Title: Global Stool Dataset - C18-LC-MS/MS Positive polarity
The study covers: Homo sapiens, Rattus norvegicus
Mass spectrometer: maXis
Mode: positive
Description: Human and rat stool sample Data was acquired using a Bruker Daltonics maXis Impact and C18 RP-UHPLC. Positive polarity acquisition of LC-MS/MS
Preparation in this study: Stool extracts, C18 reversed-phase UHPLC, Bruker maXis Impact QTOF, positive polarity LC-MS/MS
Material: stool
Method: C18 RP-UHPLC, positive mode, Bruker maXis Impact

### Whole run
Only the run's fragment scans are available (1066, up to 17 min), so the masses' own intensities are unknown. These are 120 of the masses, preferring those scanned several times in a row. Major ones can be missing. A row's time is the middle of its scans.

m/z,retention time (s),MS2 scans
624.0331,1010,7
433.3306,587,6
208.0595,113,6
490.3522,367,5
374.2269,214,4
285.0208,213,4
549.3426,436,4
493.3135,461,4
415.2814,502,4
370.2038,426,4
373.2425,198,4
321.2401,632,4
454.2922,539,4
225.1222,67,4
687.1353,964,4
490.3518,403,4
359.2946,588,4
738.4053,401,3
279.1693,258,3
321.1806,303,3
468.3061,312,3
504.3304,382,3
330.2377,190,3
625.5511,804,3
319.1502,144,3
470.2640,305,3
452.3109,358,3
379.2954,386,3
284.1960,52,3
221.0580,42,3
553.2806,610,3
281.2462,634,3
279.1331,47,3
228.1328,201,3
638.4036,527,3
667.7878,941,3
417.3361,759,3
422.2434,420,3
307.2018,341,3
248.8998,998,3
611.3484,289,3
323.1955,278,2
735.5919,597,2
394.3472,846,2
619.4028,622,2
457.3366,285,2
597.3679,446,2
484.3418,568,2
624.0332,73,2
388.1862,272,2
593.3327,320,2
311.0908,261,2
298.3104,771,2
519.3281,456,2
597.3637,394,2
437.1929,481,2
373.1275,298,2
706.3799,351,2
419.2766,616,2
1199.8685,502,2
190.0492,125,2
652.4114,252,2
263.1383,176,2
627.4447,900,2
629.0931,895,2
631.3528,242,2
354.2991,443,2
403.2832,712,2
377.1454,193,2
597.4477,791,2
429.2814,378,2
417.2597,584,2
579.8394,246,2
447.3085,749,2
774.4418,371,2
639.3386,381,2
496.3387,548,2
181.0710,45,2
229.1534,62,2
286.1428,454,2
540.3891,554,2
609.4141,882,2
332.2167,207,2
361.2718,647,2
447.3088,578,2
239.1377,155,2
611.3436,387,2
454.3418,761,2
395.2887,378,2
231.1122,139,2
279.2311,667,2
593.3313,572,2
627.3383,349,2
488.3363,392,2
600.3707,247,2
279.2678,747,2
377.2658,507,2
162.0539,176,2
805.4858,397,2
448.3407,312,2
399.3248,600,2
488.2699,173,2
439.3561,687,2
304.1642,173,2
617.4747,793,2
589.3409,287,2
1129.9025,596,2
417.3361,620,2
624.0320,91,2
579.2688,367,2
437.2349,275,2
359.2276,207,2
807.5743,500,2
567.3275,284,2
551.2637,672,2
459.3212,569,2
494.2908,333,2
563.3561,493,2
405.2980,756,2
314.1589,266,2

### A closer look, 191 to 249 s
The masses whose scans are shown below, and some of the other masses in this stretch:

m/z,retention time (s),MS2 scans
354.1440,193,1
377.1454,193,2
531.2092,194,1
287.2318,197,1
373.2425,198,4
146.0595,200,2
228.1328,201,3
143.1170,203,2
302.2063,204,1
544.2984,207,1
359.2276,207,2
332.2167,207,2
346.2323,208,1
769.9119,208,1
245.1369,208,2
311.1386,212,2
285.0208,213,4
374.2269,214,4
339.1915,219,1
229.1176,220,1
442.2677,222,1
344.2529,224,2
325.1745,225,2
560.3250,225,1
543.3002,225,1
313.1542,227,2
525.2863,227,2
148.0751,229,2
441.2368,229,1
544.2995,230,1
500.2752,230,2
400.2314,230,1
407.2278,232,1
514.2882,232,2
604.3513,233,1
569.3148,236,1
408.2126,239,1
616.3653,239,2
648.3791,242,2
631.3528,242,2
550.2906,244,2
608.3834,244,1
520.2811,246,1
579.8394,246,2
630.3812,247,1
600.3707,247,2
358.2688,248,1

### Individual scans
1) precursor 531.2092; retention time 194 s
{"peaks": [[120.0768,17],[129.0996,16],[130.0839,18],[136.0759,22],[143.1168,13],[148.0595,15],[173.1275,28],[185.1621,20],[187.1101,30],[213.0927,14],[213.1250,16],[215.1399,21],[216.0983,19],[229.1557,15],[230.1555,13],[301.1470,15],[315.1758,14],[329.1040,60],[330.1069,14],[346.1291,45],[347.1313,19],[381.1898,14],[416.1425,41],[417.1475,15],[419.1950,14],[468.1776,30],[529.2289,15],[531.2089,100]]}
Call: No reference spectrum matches. Formula candidates: C23H28FN8O6+, score 0.89. If right, neutral C23H27FN8O6, [M+H]+. If C23H28FN8O6+: fragments: 468.1776 C22H23FN7O4+, 381.1898 C21H25N4O3+, 315.1758 C12H23N6O4+, 229.1557 C9H18FN6+, 215.1399 C8H16FN6+, 213.1250 C8H14FN6+, 173.1275 C8H17N2O2+, 148.0595 C5H10NO4+, 143.1168 C7H15N2O+, 120.0768 C3H10N3O2+.

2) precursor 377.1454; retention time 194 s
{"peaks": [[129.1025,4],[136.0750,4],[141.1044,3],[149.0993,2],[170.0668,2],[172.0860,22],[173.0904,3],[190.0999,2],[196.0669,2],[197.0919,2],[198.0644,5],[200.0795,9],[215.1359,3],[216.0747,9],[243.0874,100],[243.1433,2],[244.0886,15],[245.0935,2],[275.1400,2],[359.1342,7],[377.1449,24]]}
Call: [M+H]+ of C17H20N4O6: Riboflavin, Cc1cc2nc3c(=O)[nH]c(=O)nc-3n(CC(O)C(O)C(O)CO)c2cc1C. Estimated probability 0.92. Likely class: Pteridines and derivatives.
Ranked candidates for C17H20N4O6 [M+H]+:
92% Riboflavin, Cc1cc2nc3c(=O)[nH]c(=O)nc-3n(CC(O)C(O)C(O)CO)c2cc1C
8% not listed
Peak formulas, by exact mass:
377.1449: C17H21N4O6+ precursor
359.1342: C17H19N4O5+
243.0874: C12H11N4O2+
198.0644: C11H8N3O+
172.0860: C10H10N3+

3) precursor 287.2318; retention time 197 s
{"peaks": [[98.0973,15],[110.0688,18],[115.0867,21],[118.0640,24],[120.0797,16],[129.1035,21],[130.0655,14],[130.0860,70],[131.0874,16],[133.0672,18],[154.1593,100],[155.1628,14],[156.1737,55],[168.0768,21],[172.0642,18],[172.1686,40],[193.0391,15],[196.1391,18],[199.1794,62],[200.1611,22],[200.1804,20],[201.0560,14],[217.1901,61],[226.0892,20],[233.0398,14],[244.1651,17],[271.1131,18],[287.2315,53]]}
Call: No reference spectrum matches. No formula scored well. Low-mass fragments fit 172.1686 C10H22NO+, 156.1737 C10H22N+, 130.0860 C6H12NO2+.

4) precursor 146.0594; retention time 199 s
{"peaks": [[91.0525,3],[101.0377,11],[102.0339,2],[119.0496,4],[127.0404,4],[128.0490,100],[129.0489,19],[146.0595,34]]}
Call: Composition C9H8NO+; not identified further. Estimated probability 1.00.
Peak formulas, by exact mass:
146.0595: C9H8NO+ precursor
128.0490: C9H6N+
101.0377: C8H5+

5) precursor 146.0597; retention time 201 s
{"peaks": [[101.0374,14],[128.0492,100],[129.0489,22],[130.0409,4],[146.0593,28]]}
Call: Composition C9H8NO+; not identified further. Estimated probability 1.00.
Peak formulas, by exact mass:
146.0593: C9H8NO+ precursor
128.0492: C9H6N+
101.0374: C8H5+

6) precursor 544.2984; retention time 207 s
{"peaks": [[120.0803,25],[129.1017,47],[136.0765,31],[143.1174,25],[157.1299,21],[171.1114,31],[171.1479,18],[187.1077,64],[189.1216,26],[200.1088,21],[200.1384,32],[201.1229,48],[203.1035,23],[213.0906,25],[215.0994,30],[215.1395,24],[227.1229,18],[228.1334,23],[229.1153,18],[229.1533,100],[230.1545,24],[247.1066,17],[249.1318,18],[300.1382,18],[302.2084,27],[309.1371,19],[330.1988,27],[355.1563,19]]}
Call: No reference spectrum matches. No formula scored well. Low-mass fragments fit 143.1174 C7H15N2O+, 129.1017 C6H13N2O+, 120.0803 C8H10N+. Commonly read as 120.0803 (phenylalanine immonium), though other structures fit.

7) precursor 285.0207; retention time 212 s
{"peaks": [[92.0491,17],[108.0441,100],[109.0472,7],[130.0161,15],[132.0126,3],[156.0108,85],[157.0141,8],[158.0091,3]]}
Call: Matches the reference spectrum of Sulfachloropyridazine. Formula C10H9ClN4O2S, ion [M+H]+, structure Nc1ccc(S(=O)(=O)Nc2ccc(Cl)nn2)cc1.
Peak formulas, by exact mass:
156.0108: C6H6NO2S+
130.0161: C4H5ClN3+
108.0441: C6H6NO+
92.0491: C6H6N+

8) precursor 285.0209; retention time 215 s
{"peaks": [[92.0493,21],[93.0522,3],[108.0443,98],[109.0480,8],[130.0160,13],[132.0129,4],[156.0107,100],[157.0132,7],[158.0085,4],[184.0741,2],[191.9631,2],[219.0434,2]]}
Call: [M+H]+ of C10H9ClN4O2S: Sulfachloropyridazine, Nc1ccc(S(=O)(=O)Nc2ccc(Cl)nn2)cc1. Estimated probability 0.90. Likely class: Benzene and substituted derivatives.
Ranked candidates for C10H9ClN4O2S [M+H]+:
90% Sulfachloropyridazine, Nc1ccc(S(=O)(=O)Nc2ccc(Cl)nn2)cc1
4% Sulfaclozine, Nc1ccc(S(=O)(=O)Nc2cncc(Cl)n2)cc1
6% not listed
Peak formulas, by exact mass:
156.0107: C6H6NO2S+
130.0160: C4H5ClN3+
108.0443: C6H6NO+
92.0493: C6H6N+

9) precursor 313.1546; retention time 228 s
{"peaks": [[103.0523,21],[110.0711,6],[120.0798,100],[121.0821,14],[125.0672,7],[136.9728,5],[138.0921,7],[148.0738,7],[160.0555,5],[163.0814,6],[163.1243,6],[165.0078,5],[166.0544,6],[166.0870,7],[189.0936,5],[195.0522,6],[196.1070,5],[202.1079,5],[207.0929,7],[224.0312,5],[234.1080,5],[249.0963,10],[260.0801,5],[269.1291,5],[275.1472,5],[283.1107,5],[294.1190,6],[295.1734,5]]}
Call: Tentatively Phe-Phe, NC(Cc1ccccc1)C(=O)NC(Cc1ccccc1)C(=O)O or a related isomer (C18H20N2O3, [M+H]+). Estimated probability 0.56.
Peak formulas, by exact mass:
120.0798: C8H10N+

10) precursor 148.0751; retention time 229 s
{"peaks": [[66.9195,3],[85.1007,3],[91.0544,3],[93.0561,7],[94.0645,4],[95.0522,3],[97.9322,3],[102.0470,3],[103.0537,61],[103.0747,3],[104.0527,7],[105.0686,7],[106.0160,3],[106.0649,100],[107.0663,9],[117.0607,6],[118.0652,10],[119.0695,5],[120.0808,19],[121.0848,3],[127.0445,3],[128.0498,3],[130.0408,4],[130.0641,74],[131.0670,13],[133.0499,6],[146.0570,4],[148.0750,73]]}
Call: Likely O=C1CCc2ccccc2N1 (C9H9NO, [M+H]+). Estimated probability 0.73.
Ranked candidates for C9H9NO [M+H]+:
73% O=C1CCc2ccccc2N1
5% 1,4-dihydroquinolin-3-ol, OC1=CNc2ccccc2C1
22% not listed
Peak formulas, by exact mass:
148.0750: C9H10NO+ precursor
130.0641: C9H8N+
120.0808: C8H10N+
118.0652: C8H8N+
106.0649: C7H8N+
105.0686: C8H9+
103.0537: C8H7+
94.0645: C6H8N+

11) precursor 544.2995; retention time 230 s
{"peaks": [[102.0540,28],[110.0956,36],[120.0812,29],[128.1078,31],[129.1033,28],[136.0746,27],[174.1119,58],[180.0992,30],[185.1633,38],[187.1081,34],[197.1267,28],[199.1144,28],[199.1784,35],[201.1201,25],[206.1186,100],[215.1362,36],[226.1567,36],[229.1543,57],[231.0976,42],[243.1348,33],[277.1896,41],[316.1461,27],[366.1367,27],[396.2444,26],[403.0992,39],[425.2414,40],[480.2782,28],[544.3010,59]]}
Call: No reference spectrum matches. No formula scored well. Low-mass fragments fit 174.1119 C8H16NO3+, 136.0746 C8H10NO+, 110.0956 C7H12N+, 102.0540 C4H8NO2+. Commonly read as 136.0746 (tyrosine immonium), though other structures fit.

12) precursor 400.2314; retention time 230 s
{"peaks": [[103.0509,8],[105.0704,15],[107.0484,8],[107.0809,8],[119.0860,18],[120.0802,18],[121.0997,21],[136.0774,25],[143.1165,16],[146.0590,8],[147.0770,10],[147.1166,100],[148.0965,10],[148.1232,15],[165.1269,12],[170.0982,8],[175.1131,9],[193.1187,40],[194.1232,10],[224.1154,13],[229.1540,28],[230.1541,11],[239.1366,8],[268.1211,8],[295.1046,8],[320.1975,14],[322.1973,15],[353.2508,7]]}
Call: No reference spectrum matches. No formula scored well. Low-mass fragments fit 165.1269 C11H17O+, 148.0965 C6H14NO3+, 147.1166 C11H15+, 146.0590 C9H8NO+, 120.0802 C8H10N+, 107.0809 C3H11N2O2+, 107.0484 C7H7O+. Commonly read as 120.0802 (phenylalanine immonium), though other structures fit.

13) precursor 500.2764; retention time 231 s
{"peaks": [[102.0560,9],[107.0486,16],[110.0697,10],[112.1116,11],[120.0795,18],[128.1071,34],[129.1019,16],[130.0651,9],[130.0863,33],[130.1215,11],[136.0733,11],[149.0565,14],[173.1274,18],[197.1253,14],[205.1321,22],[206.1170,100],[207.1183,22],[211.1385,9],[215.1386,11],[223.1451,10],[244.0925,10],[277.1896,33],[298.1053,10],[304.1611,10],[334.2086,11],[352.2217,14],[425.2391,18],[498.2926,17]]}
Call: C27H38N3O6+; most likely C27H37N3O6 as [M+H]+. No structure assigned. Estimated probability 0.78.
Ranked candidates for C27H37N3O6 [M+H]+:
15% O=C(CO)NCCCCN(CCCNC(=O)CCc1ccc(O)cc1)C(=O)CCc1ccc(O)cc1 (in silico)
85% not listed
Peak formulas, by exact mass:
352.2217: C18H30N3O4+
298.1053: C17H16NO4+
277.1896: C16H25N2O2+
244.0925: C9H14N3O5+
215.1386: C10H19N2O3+
206.1170: C12H16NO2+
205.1321: C12H17N2O+
173.1274: C8H17N2O2+
130.1215: C7H16NO+
130.0863: C6H12NO2+
130.0651: C9H8N+
129.1019: C6H13N2O+
128.1071: C7H14NO+
120.0795: C8H10N+
112.1116: C7H14N+
107.0486: C7H7O+

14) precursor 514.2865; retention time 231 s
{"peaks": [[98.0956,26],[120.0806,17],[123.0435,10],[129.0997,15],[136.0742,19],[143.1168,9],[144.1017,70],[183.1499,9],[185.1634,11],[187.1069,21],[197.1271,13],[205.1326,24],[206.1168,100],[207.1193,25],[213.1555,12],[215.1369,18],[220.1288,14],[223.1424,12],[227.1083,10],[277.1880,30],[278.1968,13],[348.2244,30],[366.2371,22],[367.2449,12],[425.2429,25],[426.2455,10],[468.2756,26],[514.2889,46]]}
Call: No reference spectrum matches. No formula scored well. Low-mass fragments fit 144.1017 C7H14NO2+, 143.1168 C7H15N2O+, 123.0435 C7H7O2+, 120.0806 C8H10N+, 98.0956 C6H12N+. Commonly read as 120.0806 (phenylalanine immonium), though other structures fit.

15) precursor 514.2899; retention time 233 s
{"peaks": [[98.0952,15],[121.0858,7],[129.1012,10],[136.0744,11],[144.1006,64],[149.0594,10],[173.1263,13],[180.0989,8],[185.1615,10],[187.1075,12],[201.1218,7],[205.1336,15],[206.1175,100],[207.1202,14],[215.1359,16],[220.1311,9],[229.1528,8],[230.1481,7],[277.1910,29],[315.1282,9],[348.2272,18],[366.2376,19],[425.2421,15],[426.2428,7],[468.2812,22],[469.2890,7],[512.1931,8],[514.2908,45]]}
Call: Ion formula probably C28H40N3O6+. Estimated probability 0.59.
Peak formulas, by exact mass:
514.2908: C28H40N3O6+ precursor
425.2421: C25H33N2O4+
366.2376: C19H32N3O4+
348.2272: C19H30N3O3+
230.1481: C10H20N3O3+
229.1528: C11H21N2O3+
206.1175: C12H16NO2+
201.1218: C9H17N2O3+
187.1075: C8H15N2O3+
149.0594: C9H9O2+
144.1006: C7H14NO2+
136.0744: C8H10NO+
129.1012: C6H13N2O+
121.0858: C5H13O3+
98.0952: C6H12N+

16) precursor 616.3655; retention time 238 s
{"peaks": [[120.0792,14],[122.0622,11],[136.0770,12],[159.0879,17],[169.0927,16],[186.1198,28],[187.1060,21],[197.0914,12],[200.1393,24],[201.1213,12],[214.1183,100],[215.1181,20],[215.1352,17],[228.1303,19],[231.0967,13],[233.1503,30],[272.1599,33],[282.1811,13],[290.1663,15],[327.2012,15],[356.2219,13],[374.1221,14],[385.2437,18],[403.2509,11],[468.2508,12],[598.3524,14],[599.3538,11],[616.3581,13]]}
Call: Ion formula probably C27H50N7O9+. Estimated probability 0.53.
Peak formulas, by exact mass:
616.3581: C27H50N7O9+ precursor
598.3524: C27H48N7O8+
403.2509: C16H33N7O5+•
385.2437: C18H33N4O5+
327.2012: C15H27N4O4+
282.1811: C16H26O4+•
233.1503: C11H17N6+
231.0967: C9H15N2O5+
214.1183: C9H16N3O3+
200.1393: C9H18N3O2+
197.0914: C9H13N2O3+
187.1060: C8H15N2O3+
120.0792: C8H10N+

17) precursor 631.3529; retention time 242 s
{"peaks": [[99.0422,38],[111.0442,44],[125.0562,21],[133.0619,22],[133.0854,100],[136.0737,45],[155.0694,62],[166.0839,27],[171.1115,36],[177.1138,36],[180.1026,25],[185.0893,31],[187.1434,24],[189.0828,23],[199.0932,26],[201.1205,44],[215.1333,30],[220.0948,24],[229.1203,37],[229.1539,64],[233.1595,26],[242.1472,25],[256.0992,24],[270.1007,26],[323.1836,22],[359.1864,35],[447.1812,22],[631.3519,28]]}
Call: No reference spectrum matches. No formula scored well. Low-mass fragments fit 171.1115 C8H15N2O2+, 155.0694 C8H11O3+, 133.0854 C6H13O3+. Commonly read as 133.0854 (polyethylene glycol unit), though other structures fit.

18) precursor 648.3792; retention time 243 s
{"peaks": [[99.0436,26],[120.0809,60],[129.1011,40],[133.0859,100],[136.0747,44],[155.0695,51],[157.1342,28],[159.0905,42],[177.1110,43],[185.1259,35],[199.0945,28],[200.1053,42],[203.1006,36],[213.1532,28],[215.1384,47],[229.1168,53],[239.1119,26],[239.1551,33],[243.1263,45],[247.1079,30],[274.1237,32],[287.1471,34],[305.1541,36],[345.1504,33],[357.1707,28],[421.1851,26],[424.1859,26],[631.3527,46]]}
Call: Ion formula probably C28H58NO15+. This scan alone may not settle the call.

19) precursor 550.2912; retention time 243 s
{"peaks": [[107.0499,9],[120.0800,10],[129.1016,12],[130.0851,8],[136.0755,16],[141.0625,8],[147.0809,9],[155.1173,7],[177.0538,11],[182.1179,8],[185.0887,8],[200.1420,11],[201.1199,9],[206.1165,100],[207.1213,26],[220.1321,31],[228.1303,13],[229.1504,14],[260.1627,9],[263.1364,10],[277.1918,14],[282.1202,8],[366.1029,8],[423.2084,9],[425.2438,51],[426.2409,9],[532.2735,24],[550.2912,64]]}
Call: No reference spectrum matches. No formula scored well. Low-mass fragments fit 155.1173 C8H15N2O+, 136.0755 C8H10NO+, 129.1016 C6H13N2O+, 120.0800 C8H10N+. Commonly read as 136.0755 (tyrosine immonium), though other structures fit.

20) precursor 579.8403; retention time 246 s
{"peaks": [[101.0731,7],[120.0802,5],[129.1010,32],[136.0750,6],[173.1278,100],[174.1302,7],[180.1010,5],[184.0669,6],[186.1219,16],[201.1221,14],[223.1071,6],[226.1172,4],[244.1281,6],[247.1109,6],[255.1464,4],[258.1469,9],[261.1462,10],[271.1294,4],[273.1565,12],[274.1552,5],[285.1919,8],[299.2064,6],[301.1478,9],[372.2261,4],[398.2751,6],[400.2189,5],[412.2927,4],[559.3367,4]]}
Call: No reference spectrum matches. No formula scored well. Low-mass fragments fit 173.1278 C8H17N2O2+, 136.0750 C8H10NO+.

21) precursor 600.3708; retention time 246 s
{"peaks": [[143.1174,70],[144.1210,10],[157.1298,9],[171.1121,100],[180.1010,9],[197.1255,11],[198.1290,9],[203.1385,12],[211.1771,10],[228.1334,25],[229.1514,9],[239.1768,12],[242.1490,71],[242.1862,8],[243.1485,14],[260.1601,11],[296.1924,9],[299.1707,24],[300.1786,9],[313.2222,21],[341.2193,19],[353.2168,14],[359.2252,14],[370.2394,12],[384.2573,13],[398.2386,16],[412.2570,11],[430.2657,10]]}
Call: C27H50N7O8+; most likely C27H49N7O8 as [M+H]+. No structure assigned. Estimated probability 0.90.
Peak formulas, by exact mass:
430.2657: C21H38N2O7+•
412.2570: C24H34N3O3+
398.2386: C18H32N5O5+
384.2573: C17H38NO8+
370.2394: C12H32N7O6+
359.2252: C14H29N7O4+•
353.2168: C17H29N4O4+
313.2222: C15H29N4O3+
300.1786: C15H26NO5+
299.1707: C13H23N4O4+
243.1485: C15H19N2O+
242.1490: C11H20N3O3+
228.1334: C10H18N3O3+
203.1385: C9H19N2O3+
197.1255: C8H15N5O+•
180.1010: C10H14NO2+
171.1121: C8H15N2O2+
143.1174: C7H15N2O+

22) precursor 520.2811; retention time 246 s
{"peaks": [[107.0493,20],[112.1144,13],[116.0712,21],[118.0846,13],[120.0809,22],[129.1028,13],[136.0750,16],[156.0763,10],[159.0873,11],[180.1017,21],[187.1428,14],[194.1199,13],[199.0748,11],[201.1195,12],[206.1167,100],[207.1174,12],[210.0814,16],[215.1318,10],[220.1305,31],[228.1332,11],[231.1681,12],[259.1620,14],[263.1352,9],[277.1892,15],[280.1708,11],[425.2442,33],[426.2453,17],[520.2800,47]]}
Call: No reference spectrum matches. No formula scored well. Low-mass fragments fit 156.0763 C6H10N3O2+, 136.0750 C8H10NO+. Commonly read as 136.0750 (tyrosine immonium), though other structures fit.

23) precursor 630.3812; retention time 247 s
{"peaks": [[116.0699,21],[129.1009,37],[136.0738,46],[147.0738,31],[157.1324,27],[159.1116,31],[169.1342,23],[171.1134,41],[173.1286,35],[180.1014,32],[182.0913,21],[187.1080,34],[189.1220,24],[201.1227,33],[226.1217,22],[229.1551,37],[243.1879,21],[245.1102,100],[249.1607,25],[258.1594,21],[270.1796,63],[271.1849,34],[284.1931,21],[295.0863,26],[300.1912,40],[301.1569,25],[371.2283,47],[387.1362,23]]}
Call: C28H52N7O9+; most likely C28H51N7O9 as [M+H]+. No structure assigned. This scan alone may not settle the call. Estimated probability 0.72.
Peak formulas, by exact mass:
387.1362: C14H21N5O8+•
301.1569: C22H21O+
295.0863: C8H15N4O8+
270.1796: C13H24N3O3+
258.1594: C15H20N3O+
245.1102: C8H15N5O4+•
226.1217: C15H16NO+
201.1227: C9H17N2O3+
189.1220: C8H17N2O3+
182.0913: C8H12N3O2+
180.1014: C10H14NO2+
173.1286: C8H17N2O2+
159.1116: C7H15N2O2+
157.1324: C8H17N2O+
136.0738: C6H8N4+•
129.1009: C6H13N2O+
116.0699: C5H10NO2+

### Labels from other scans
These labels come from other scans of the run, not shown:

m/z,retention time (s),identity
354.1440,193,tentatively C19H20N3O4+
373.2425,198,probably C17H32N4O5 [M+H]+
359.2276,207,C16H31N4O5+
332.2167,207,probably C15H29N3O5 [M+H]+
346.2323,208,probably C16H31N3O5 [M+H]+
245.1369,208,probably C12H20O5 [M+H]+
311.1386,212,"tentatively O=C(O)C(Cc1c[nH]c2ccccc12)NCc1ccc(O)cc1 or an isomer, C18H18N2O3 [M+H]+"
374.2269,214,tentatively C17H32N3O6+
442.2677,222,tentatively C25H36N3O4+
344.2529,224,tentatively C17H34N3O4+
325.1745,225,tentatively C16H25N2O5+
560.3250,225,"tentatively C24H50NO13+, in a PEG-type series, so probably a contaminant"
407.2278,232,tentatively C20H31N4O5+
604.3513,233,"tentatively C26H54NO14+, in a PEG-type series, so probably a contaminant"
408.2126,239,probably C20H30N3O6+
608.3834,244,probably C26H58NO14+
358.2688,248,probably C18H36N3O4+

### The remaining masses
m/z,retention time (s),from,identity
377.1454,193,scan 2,"Riboflavin, C17H20N4O6 [M+H]+"
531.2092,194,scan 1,unlabelled
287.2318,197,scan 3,unlabelled
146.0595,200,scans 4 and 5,C9H8NO+
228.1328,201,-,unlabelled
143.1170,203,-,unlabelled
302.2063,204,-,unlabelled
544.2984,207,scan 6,unlabelled
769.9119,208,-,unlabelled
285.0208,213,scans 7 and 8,"putatively Sulfachloropyridazine, C10H9ClN4O2S [M+H]+, often an added standard"
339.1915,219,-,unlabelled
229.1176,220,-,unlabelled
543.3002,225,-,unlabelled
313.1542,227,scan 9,"tentatively Phe-Phe or an isomer, C18H20N2O3 [M+H]+"
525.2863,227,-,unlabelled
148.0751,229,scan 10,"likely O=C1CCc2ccccc2N1, C9H9NO [M+H]+"
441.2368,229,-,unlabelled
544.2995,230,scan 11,unlabelled
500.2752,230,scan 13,probably C27H37N3O6 [M+H]+
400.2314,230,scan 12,unlabelled
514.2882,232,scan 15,tentatively C28H40N3O6+
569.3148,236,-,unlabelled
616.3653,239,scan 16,tentatively C27H50N7O9+
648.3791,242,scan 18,"tentatively C28H58NO15+, in a PEG-type series, so probably a contaminant"
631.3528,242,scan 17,unlabelled
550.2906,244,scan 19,unlabelled
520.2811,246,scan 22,unlabelled
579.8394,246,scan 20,unlabelled
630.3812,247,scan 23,probably C28H51N7O9 [M+H]+
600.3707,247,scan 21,probably C27H49N7O8 [M+H]+